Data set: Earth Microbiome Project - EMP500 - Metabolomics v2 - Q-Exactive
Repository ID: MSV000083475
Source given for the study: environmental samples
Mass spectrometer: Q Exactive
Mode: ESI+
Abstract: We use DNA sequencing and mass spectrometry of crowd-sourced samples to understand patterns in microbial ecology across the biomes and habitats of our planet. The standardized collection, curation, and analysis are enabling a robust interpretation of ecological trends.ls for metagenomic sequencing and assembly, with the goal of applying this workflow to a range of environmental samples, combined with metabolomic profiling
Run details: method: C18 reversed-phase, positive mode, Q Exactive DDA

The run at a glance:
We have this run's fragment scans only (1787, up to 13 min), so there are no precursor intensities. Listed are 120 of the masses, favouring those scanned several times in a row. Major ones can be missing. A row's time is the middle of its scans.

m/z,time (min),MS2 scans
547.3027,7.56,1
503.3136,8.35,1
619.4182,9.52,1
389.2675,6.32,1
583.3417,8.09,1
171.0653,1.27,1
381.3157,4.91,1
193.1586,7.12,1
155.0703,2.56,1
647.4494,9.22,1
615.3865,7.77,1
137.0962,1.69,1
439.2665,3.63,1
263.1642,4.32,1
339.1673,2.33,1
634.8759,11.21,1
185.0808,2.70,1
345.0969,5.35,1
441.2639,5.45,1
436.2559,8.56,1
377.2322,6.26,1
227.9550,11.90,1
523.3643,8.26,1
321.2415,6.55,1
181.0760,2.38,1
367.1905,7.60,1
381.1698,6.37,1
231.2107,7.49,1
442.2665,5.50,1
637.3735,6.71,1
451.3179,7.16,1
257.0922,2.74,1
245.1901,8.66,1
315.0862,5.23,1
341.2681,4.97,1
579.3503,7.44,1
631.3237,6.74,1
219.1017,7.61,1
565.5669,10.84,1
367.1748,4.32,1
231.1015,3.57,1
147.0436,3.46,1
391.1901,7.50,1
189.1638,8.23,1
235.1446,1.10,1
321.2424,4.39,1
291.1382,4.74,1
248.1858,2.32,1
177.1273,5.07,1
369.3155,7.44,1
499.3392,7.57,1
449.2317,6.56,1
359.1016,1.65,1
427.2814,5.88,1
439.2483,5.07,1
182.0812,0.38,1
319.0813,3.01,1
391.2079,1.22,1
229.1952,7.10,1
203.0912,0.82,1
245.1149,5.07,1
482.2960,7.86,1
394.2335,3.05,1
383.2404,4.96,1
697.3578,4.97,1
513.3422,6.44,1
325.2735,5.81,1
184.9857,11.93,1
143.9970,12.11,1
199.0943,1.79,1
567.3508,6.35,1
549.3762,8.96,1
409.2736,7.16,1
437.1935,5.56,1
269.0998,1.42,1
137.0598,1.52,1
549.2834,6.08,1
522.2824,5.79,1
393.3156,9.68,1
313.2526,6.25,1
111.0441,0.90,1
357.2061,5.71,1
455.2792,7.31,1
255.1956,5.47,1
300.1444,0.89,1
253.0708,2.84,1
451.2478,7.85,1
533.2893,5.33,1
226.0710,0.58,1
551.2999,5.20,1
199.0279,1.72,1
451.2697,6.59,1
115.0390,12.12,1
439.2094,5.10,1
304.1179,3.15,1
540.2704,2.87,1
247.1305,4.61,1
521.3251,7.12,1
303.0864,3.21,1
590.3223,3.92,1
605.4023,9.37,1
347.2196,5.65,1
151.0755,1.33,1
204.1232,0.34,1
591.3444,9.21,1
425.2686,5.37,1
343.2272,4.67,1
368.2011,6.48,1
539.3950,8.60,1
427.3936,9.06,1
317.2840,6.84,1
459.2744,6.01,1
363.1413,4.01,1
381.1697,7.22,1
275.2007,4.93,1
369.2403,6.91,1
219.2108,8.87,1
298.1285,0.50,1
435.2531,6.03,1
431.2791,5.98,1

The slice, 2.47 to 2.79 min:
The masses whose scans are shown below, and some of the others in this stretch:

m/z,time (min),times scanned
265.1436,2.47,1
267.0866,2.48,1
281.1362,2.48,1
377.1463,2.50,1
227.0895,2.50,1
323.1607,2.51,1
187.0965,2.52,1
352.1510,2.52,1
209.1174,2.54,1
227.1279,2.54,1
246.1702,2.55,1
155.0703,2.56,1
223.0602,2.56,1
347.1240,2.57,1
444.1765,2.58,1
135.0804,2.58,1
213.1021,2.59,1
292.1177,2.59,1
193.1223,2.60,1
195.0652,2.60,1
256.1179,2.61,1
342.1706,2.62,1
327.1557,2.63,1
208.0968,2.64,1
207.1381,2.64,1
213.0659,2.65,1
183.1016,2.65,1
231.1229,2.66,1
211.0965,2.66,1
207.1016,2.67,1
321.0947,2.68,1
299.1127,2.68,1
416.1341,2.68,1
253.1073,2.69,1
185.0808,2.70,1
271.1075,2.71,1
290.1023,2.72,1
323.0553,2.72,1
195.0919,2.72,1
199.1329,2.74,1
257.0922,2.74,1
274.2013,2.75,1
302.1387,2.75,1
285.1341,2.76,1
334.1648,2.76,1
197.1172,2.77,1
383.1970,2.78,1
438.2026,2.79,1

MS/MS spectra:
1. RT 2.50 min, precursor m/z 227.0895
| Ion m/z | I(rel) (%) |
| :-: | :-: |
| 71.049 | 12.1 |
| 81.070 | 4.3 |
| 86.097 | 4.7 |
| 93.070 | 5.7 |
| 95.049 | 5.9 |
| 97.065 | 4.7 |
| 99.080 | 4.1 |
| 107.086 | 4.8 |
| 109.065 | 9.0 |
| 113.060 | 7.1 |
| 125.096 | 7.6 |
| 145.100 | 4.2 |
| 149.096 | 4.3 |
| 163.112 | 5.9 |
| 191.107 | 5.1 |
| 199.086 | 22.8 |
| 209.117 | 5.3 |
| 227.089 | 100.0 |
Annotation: Small ions: 149.096 C10H13O+, 125.096 C8H13O+, 113.060 C6H9O2+, 109.065 C7H9O+, 107.086 C8H11+, 99.080 C6H11O+, 97.065 C6H9O+, 95.049 C6H7O+, 93.070 C7H9+, 81.070 C6H9+, 71.049 C4H7O+.

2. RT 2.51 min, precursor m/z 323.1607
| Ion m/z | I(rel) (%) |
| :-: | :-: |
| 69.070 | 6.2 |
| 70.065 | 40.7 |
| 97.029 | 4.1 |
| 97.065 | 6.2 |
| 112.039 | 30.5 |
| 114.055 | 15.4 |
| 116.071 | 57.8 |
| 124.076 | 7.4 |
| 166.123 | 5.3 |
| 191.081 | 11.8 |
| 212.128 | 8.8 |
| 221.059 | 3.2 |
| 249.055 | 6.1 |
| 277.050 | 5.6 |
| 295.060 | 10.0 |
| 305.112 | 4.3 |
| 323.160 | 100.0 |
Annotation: Ion formula C16H23N2O5+; adduct and structure open. This scan alone may not settle the call. Estimated probability 0.94.
Peaks: 323.160 C16H23N2O5+ precursor; 212.128 C11H18NO3+; 191.081 C10H11N2O2+; 166.123 C10H16NO+; 124.076 C7H10NO+; 116.071 C5H10NO2+; 114.055 C5H8NO2+; 112.039 C5H6NO2+; 97.065 C6H9O+; 97.029 C5H5O2+; 70.065 C4H8N+; 69.070 C5H9+

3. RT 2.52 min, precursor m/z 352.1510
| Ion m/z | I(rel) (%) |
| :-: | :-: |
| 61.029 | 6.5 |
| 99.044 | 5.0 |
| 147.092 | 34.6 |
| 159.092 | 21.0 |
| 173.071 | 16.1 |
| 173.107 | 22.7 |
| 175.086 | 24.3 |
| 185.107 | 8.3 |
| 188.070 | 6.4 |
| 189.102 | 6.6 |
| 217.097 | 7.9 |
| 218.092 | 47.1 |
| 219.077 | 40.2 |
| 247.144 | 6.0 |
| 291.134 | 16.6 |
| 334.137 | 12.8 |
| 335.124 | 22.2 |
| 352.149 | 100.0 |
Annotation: Tentatively Cc1cc2nc(C(N)=O)c(=O)n(CC(O)C(O)C(O)CO)c2cc1C or a related isomer (C16H21N3O6, [M+H]+). Estimated probability 0.52.
Chance of each structure for C16H21N3O6 [M+H]+: Cc1cc2nc(C(N)=O)c(=O)n(CC(O)C(O)C(O)CO)c2cc1C (0.36); not listed (0.64)
Peaks: 352.149 C16H22N3O6+ precursor; 335.124 C16H19N2O6+; 291.134 C15H19N2O4+; 247.144 C14H19N2O2+; 219.077 C11H11N2O3+; 218.092 C11H12N3O2+; 217.097 C12H13N2O2+; 189.102 C11H13N2O+; 188.070 C11H10NO2+; 185.107 C12H13N2+; 175.086 C10H11N2O+; 173.107 C11H13N2+; 173.071 C10H9N2O+; 159.092 C10H11N2+; 147.092 C9H11N2+; 99.044 C5H7O2+; 61.029 C2H5O2+

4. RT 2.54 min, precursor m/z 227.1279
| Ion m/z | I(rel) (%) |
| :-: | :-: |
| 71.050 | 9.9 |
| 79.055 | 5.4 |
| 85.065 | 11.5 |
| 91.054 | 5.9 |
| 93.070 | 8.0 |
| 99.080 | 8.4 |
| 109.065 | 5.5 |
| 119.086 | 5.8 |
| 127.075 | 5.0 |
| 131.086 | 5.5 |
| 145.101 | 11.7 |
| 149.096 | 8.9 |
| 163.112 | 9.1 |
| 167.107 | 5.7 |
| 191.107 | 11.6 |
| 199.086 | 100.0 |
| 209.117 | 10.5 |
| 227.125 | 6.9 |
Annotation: Ion formula C12H19O4+; adduct and structure open. This scan alone may not settle the call.

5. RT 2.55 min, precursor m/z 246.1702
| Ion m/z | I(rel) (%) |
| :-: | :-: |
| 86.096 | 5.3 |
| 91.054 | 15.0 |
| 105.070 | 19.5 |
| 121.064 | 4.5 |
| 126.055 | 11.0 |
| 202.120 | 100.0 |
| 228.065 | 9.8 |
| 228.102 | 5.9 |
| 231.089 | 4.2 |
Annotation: Best ion formula, uncertain: C12H24NO4+. Estimated probability 0.81.
Peaks: 126.055 C6H8NO2+; 121.064 C8H9O+; 105.070 C8H9+; 91.054 C7H7+; 86.096 C5H12N+

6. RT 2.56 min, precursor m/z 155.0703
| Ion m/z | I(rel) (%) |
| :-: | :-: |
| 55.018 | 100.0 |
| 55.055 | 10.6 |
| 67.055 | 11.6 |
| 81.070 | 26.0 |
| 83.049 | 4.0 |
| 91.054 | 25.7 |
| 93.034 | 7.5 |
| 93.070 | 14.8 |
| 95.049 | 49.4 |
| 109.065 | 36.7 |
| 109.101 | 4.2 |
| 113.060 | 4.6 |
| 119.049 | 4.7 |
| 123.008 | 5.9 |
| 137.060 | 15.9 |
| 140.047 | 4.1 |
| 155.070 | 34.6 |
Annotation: Ion formula C8H11O3+; adduct and structure open. This scan alone may not settle the call. Estimated probability 0.97.
Peaks: 155.070 C8H11O3+ precursor; 137.060 C8H9O2+; 119.049 C8H7O+; 113.060 C6H9O2+; 109.065 C7H9O+; 95.049 C6H7O+; 93.070 C7H9+; 93.034 C6H5O+; 91.054 C7H7+; 83.049 C5H7O+; 81.070 C6H9+; 67.055 C5H7+; 55.055 C4H7+; 55.018 C3H3O+

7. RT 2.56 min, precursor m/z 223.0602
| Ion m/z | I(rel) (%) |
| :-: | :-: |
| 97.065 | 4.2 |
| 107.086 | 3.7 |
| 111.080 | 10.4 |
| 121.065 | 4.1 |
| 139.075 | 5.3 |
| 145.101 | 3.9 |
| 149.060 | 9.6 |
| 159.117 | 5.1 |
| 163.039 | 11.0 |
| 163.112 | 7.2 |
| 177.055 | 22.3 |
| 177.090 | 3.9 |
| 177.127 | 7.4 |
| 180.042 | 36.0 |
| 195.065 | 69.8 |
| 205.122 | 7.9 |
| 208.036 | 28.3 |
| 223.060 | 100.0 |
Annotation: C11H11O5+; most likely C11H10O5 as [M+H]+. No structure assigned. Estimated probability 0.80.
Peaks: 223.060 C11H11O5+ precursor; 208.036 C10H8O5+•; 195.065 C10H11O4+; 180.042 C9H8O4+•; 177.055 C10H9O3+; 163.039 C9H7O3+; 149.060 C9H9O2+; 139.075 C8H11O2+; 121.065 C8H9O+; 107.086 C8H11+

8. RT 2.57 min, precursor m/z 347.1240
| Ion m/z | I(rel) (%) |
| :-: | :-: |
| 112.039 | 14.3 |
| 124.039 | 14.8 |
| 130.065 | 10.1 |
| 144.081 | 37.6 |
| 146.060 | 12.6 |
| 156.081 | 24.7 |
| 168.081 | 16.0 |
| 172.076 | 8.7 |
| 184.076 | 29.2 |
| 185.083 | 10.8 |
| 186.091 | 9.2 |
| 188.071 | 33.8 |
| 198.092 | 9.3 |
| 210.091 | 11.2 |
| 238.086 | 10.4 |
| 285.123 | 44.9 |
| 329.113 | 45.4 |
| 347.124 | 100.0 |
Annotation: Formula C17H18N2O6 ([M+H]+), rings plus double bonds: 10. No structure assigned.
Peaks: 347.124 C17H19N2O6+ precursor; 329.113 C17H17N2O5+; 285.123 C16H17N2O3+; 238.086 C15H12NO2+; 210.091 C14H12NO+; 198.092 C13H12NO+; 188.071 C11H10NO2+; 186.091 C12H12NO+; 185.083 C12H11NO+•; 184.076 C12H10NO+; 172.076 C11H10NO+; 168.081 C12H10N+; 156.081 C11H10N+; 146.060 C9H8NO+; 144.081 C10H10N+; 130.065 C9H8N+; 124.039 C6H6NO2+; 112.039 C5H6NO2+

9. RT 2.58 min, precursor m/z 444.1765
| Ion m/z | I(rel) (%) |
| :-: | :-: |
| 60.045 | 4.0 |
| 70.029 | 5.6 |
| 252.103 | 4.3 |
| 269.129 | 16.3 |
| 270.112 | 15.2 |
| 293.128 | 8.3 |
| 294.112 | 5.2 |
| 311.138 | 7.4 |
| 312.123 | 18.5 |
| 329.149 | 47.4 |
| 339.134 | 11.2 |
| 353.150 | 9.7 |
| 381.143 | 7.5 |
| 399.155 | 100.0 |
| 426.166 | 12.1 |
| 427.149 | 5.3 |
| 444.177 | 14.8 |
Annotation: C22H26N3O7+; most likely C22H25N3O7 as [M+H]+. No structure assigned. Estimated probability 0.99. Class: Carboxylic acids and derivatives.
Chance of each structure for C22H25N3O7 [M+H]+: COC(=O)C1Cc2ccc(cc2)Oc2cc(ccc2O)CC(N)C(=O)NC(CO)C(=O)N1 (in silico) (0.12); not listed (0.88)
Peaks: 444.177 C22H26N3O7+ precursor; 426.166 C22H24N3O6+; 399.155 C21H23N2O6+; 353.150 C20H21N2O4+; 339.134 C19H19N2O4+; 329.149 C18H21N2O4+; 312.123 C18H18NO4+; 311.138 C18H19N2O3+; 294.112 C18H16NO3+; 293.128 C18H17N2O2+; 270.112 C16H16NO3+; 269.129 C16H17N2O2+; 252.103 C16H14NO2+; 70.029 C3H4NO+; 60.045 C2H6NO+

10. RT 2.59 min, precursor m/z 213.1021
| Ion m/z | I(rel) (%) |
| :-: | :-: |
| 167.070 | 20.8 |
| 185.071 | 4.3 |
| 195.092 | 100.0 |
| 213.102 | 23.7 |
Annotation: C13H13N2O+; most likely C13H12N2O as [M+H]+. No structure assigned. Estimated probability 0.85.
Peaks: 213.102 C13H13N2O+ precursor; 195.092 C13H11N2+; 185.071 C11H9N2O+

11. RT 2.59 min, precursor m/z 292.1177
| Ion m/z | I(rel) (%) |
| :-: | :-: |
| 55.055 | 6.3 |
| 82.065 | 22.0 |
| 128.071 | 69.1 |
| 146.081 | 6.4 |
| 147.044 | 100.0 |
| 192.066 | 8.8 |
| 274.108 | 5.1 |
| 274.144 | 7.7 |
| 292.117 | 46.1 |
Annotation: C15H18NO5+; most likely C15H17NO5 as [M+H]+. No structure assigned. Estimated probability 0.93. Class: Cinnamic acids and derivatives.
Chance of each structure for C15H17NO5 [M+H]+: O=C(C=Cc1ccc(O)cc1)OC1CCNC(C(=O)O)C1 (in silico) (0.06); O=C(C=Cc1ccc(O)cc1)OC1CCC(C(=O)O)NC1 (in silico) (0.03); CN1CC(Oc2ccc(C=CC(=O)O)cc2)CC1C(=O)O (0.03); not listed (0.88)
Peaks: 292.117 C15H18NO5+ precursor; 274.108 C15H16NO4+; 192.066 C10H10NO3+; 147.044 C9H7O2+; 146.081 C6H12NO3+; 128.071 C6H10NO2+; 82.065 C5H8N+; 55.055 C4H7+

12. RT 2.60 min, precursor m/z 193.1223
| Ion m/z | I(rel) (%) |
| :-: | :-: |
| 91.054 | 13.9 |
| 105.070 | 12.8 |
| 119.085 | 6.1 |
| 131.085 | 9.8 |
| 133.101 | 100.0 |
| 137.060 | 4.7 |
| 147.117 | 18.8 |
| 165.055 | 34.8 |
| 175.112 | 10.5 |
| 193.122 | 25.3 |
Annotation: Tentatively Jasmonic acid, CCC=CCC1C(=O)CCC1CC(=O)O (C12H18O3, [M+H-H2O]+). Estimated probability 0.55.
Chance of each structure for C12H18O3 [M+H-H2O]+: Jasmonic acid, CCC=CCC1C(=O)CCC1CC(=O)O (0.55); not listed (0.45)
Peaks: 193.122 C12H17O2+ precursor; 175.112 C12H15O+; 147.117 C11H15+; 137.060 C8H9O2+; 131.085 C10H11+; 119.085 C9H11+; 105.070 C8H9+; 91.054 C7H7+

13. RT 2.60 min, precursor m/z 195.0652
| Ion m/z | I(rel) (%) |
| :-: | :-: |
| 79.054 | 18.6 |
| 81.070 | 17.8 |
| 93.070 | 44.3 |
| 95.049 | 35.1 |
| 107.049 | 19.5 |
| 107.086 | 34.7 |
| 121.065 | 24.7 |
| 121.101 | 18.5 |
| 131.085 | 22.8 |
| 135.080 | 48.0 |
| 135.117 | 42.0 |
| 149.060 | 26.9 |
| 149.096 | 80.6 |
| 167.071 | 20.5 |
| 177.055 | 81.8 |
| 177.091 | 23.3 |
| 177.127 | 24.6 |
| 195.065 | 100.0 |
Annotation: Ion formula C10H11O4+; adduct and structure open. Estimated probability 0.99.
Peaks: 195.065 C10H11O4+ precursor; 177.055 C10H9O3+; 167.071 C9H11O3+; 149.060 C9H9O2+; 121.065 C8H9O+; 107.086 C8H11+; 107.049 C7H7O+; 95.049 C6H7O+; 93.070 C7H9+; 81.070 C6H9+; 79.054 C6H7+

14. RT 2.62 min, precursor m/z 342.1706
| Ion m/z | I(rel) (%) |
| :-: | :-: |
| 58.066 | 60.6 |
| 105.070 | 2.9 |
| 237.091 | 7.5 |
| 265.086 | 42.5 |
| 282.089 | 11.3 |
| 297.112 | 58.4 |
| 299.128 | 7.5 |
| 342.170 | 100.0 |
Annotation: Ion formula C20H24NO4+; adduct and structure open. Estimated probability 1.00. Class: Aporphines.
Peaks: 342.170 C20H24NO4+ precursor; 299.128 C18H19O4+; 297.112 C18H17O4+; 282.089 C17H14O4+•; 265.086 C17H13O3+; 237.091 C16H13O2+; 105.070 C8H9+; 58.066 C3H8N+

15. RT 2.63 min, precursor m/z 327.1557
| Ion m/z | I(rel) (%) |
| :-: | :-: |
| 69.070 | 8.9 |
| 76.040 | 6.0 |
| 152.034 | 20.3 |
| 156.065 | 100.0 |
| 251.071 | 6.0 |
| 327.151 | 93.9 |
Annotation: Ranked ion formulas (unconfirmed): C15H23N2O6+ 0.11. Small ions: 156.065 C7H10NO3+, 76.040 C2H6NO2+, 69.070 C5H9+.

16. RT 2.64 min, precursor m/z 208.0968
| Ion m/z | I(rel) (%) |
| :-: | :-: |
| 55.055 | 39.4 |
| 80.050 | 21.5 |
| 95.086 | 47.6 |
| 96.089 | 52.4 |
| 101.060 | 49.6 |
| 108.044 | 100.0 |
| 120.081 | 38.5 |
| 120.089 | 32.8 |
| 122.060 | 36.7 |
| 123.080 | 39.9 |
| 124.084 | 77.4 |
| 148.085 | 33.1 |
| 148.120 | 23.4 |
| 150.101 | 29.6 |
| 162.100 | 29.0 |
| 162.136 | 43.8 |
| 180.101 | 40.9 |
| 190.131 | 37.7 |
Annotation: C11H14NO3+; most likely C11H13NO3 as [M+H]+. No structure assigned.

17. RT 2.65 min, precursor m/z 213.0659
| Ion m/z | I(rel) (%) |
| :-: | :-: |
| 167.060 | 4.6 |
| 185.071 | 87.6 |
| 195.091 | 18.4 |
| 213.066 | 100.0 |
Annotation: C12H9N2O2+; most likely C12H8N2O2 as [M+H]+. No structure assigned. Estimated probability 0.78.
Peaks: 213.066 C12H9N2O2+ precursor; 185.071 C11H9N2O+; 167.060 C11H7N2+

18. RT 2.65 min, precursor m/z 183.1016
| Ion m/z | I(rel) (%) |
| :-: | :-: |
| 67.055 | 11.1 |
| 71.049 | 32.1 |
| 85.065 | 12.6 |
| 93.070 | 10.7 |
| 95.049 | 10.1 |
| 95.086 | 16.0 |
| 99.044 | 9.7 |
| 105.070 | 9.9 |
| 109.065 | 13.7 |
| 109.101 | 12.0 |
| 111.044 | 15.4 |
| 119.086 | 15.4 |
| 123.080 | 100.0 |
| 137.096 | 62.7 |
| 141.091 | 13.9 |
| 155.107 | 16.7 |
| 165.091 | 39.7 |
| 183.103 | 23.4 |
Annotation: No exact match. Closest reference: Dihydroactinidiolide, CC1(C)CCCC2(C)OC(=O)C=C12 ([M+H]+ 181.1223), shifted by +1.9793 (+O -CH2). 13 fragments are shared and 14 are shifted. That gives C10H14O3 ([M+H]+). Treat the relationship as a lead only.
Peaks: 183.103 C10H15O3+ precursor; 165.091 C10H13O2+; 155.107 C9H15O2+; 137.096 C9H13O+; 123.080 C8H11O+; 119.086 C9H11+; 111.044 C6H7O2+; 109.101 C8H13+; 109.065 C7H9O+; 105.070 C8H9+; 99.044 C5H7O2+; 95.086 C7H11+; 95.049 C6H7O+; 93.070 C7H9+; 71.049 C4H7O+; 67.055 C5H7+

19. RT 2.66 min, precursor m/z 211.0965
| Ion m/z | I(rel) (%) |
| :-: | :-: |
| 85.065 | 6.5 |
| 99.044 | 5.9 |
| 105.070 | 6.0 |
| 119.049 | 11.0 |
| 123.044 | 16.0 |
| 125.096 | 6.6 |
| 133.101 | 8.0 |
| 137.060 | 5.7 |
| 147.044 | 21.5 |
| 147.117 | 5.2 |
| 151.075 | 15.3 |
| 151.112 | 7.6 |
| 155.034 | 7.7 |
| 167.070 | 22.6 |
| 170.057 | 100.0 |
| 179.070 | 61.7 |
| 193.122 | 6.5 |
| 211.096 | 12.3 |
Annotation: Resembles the [M+H]+ spectrum of 4-Allyl-2,6-dimethoxyphenol (C=CCc1cc(OC)c(O)c(OC)c1, m/z 195.1016); the precursor differs by +O. (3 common, 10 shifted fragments) Formula C11H14O4, [M+H]+. The formula is firmer than the structure.
Peaks: 211.096 C11H15O4+ precursor; 179.070 C10H11O3+; 170.057 C8H10O4+•; 167.070 C9H11O3+; 155.034 C7H7O4+; 151.075 C9H11O2+; 147.044 C9H7O2+; 137.060 C8H9O2+; 123.044 C7H7O2+; 119.049 C8H7O+; 105.070 C8H9+

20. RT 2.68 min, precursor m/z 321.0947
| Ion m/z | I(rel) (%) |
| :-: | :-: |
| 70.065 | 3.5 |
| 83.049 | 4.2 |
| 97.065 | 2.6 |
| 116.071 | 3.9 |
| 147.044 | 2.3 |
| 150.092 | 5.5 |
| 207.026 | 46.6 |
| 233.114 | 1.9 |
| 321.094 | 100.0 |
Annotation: Best ion formula, uncertain: C14H18NaO7+. Another ion of the same compound would help confirm this. Estimated probability 0.87.
Peaks: 321.094 C14H18NaO7+ precursor; 207.026 C8H8NaO5+; 147.044 C9H7O2+; 97.065 C6H9O+; 83.049 C5H7O+

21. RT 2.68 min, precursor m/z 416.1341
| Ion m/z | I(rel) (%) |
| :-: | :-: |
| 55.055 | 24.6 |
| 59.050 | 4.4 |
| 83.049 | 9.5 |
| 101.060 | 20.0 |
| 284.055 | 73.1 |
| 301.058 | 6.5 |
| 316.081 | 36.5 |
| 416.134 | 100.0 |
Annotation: Best ion formula, uncertain: C21H22NO8+. Estimated probability 0.80.
Peaks: 416.134 C21H22NO8+ precursor; 316.081 C16H14NO6+; 284.055 C15H10NO5+; 101.060 C5H9O2+; 83.049 C5H7O+; 59.050 C3H7O+; 55.055 C4H7+

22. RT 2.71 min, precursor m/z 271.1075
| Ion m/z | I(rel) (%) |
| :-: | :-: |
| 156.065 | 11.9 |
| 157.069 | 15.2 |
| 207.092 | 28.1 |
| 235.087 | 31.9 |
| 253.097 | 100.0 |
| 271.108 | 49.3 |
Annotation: C15H15N2O3+; most likely C15H14N2O3 as [M+H]+. No structure assigned. Estimated probability 0.94.
Chance of each structure: Apaziquone, Cn1c(C=CCO)c(CO)c2c1C(=O)C=C(N1CC1)C2=O as [M+H-H2O]+ (0.10); 2-[(4-hydroxy-3,5-dimethylphenyl)diazenyl]benzoic acid, Cc1cc(N=Nc2ccccc2C(=O)O)cc(C)c1O as [M+H]+ (0.03); not listed (0.87)
Peaks: 271.108 C15H15N2O3+ precursor; 253.097 C15H13N2O2+; 235.087 C15H11N2O+; 207.092 C14H11N2+; 156.065 C7H10NO3+

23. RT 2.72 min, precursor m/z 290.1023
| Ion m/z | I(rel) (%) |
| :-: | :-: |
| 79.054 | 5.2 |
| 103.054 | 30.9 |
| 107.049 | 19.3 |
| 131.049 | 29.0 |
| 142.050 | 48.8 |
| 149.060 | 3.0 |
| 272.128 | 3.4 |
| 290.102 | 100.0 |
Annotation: C15H16NO5+; most likely C15H15NO5 as [M+H]+. No structure assigned. Estimated probability 0.95. Class: Phenylpropanoic acids.
Chance of each structure for C15H15NO5 [M+H]+: O=C(O)C(Cc1ccccc1)n1cc(O)c(=O)cc1CO (in silico) (0.13); not listed (0.87)
Peaks: 290.102 C15H16NO5+ precursor; 149.060 C9H9O2+; 142.050 C6H8NO3+; 131.049 C9H7O+; 107.049 C7H7O+; 103.054 C8H7+; 79.054 C6H7+

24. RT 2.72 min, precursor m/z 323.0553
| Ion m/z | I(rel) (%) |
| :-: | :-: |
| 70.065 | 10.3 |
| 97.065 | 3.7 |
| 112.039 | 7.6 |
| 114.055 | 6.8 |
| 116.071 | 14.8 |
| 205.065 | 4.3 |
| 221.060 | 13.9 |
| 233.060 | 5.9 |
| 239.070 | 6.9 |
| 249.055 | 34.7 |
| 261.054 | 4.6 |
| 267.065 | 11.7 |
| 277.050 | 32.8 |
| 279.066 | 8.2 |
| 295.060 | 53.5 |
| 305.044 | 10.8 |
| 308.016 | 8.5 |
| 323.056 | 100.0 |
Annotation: Precursor loses H2O to 305.044, CO to 295.060, CH2O2 to 277.050, C2H2O3 to 249.055. Small ions: 116.071 C5H10NO2+, 114.055 C5H8NO2+, 112.039 C5H6NO2+, 97.065 C6H9O+, 70.065 C4H8N+. Commonly read as 70.065 (proline immonium), though other structures fit.

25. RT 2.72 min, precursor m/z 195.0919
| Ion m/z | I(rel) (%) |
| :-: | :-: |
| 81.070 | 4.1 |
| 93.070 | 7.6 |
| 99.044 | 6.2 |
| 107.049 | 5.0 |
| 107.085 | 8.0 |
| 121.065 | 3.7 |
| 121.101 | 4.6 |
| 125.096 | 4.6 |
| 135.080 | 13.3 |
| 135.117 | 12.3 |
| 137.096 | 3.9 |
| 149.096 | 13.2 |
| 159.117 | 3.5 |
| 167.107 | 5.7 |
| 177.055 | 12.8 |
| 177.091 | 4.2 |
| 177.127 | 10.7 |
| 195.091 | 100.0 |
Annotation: Small ions: 159.117 C12H15+, 107.085 C8H11+, 93.070 C7H9+, 81.070 C6H9+.

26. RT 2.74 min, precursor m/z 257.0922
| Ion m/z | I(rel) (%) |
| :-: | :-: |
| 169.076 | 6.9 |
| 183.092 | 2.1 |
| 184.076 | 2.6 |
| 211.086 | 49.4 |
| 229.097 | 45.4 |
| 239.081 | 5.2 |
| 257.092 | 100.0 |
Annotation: Ion formula C14H13N2O3+; adduct and structure open. Estimated probability 1.00.
Peaks: 257.092 C14H13N2O3+ precursor; 239.081 C14H11N2O2+; 229.097 C13H13N2O2+; 211.086 C13H11N2O+; 184.076 C12H10NO+; 183.092 C12H11N2+; 169.076 C11H9N2+

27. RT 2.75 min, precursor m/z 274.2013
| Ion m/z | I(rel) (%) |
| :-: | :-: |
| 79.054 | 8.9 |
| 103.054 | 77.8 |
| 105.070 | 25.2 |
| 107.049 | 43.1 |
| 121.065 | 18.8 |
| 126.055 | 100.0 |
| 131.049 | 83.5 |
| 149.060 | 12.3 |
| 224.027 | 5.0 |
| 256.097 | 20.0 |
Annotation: Best ion formula, uncertain: C14H28NO4+. Estimated probability 0.70.
Peaks: 149.060 C9H9O2+; 131.049 C9H7O+; 126.055 C6H8NO2+; 121.065 C8H9O+; 107.049 C7H7O+; 105.070 C8H9+; 103.054 C8H7+; 79.054 C6H7+

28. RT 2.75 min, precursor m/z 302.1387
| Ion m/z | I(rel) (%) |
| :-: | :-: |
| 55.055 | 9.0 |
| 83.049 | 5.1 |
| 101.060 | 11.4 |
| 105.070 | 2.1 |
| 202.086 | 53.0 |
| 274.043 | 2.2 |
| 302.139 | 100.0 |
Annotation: Best ion formula, uncertain: C17H20NO4+. Another ion of the same compound would help confirm this. Estimated probability 0.61.
Peaks: 302.139 C17H20NO4+ precursor; 202.086 C12H12NO2+; 105.070 C8H9+; 101.060 C5H9O2+; 83.049 C5H7O+; 55.055 C4H7+

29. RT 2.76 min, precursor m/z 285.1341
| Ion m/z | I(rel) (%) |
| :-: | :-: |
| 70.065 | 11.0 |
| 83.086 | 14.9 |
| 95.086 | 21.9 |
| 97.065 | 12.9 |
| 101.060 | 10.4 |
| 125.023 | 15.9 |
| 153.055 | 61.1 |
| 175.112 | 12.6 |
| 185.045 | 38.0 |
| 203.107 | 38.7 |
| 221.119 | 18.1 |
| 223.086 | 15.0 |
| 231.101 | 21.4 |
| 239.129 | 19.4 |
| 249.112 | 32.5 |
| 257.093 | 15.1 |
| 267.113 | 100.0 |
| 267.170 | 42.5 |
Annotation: Precursor loses 2 H2O to 249.112, CH2O2 to 239.129, 3 H2O to 231.101, CH2O2 + H2O to 221.119. Small ions: 153.055 C8H9O3+, 125.023 C6H5O3+, 101.060 C5H9O2+, 97.065 C6H9O+, 95.086 C7H11+, 83.086 C6H11+, 70.065 C4H8N+.

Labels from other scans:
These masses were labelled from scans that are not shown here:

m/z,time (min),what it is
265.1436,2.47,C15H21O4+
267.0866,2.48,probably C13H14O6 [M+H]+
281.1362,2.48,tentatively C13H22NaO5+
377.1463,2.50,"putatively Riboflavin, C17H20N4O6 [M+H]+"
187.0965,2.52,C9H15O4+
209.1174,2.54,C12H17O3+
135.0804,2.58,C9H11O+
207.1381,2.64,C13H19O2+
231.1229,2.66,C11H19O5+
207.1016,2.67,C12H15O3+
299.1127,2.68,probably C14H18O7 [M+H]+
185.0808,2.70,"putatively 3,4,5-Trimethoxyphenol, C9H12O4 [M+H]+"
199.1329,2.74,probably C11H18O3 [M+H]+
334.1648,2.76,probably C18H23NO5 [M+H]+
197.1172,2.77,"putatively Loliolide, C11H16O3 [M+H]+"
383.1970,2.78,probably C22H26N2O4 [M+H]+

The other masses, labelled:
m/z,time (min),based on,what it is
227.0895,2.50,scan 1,unknown
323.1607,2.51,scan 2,probably C16H23N2O5+
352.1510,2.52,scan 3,"tentatively Cc1cc2nc(C(N)=O)c(=O)n(CC(O)C(O)C(O)CO)c2cc1C or an isomer, C16H21N3O6 [M+H]+"
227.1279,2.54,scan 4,probably C12H19O4+
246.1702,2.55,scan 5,tentatively C12H24NO4+
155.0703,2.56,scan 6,probably C8H11O3+
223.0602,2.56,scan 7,probably C11H10O5 [M+H]+
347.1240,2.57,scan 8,probably C17H18N2O6 [M+H]+
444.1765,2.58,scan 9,probably C22H25N3O7 [M+H]+
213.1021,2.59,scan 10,probably C13H12N2O [M+H]+
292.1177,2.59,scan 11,probably C15H17NO5 [M+H]+
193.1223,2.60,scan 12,"tentatively Jasmonic acid, C12H18O3 [M+H-H2O]+"
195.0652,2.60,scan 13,C10H11O4+
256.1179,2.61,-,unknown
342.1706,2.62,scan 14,C20H24NO4+
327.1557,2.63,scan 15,unknown
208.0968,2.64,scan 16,probably C11H13NO3 [M+H]+
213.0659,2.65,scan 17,probably C12H8N2O2 [M+H]+
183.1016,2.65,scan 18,probably C10H14O3 [M+H]+
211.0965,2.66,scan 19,probably C11H14O4 [M+H]+
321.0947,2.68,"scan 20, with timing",probably [M+Na]+ of the molecule that gives 299.1127 (C14H18O7)
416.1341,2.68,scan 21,tentatively C21H22NO8+
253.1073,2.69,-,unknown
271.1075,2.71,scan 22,probably C15H14N2O3 [M+H]+
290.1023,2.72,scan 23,probably C15H15NO5 [M+H]+
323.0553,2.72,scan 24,unknown
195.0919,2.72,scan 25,unknown
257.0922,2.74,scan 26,C14H13N2O3+
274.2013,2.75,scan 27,tentatively C14H28NO4+
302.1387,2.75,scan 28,tentatively C17H20NO4+
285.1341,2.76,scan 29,unknown
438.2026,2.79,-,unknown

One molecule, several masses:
- At 2.68 min, 2 masses probably come from one molecule, C14H18O7: 299.1127 [M+H]+ and 321.0947 [M+Na]+.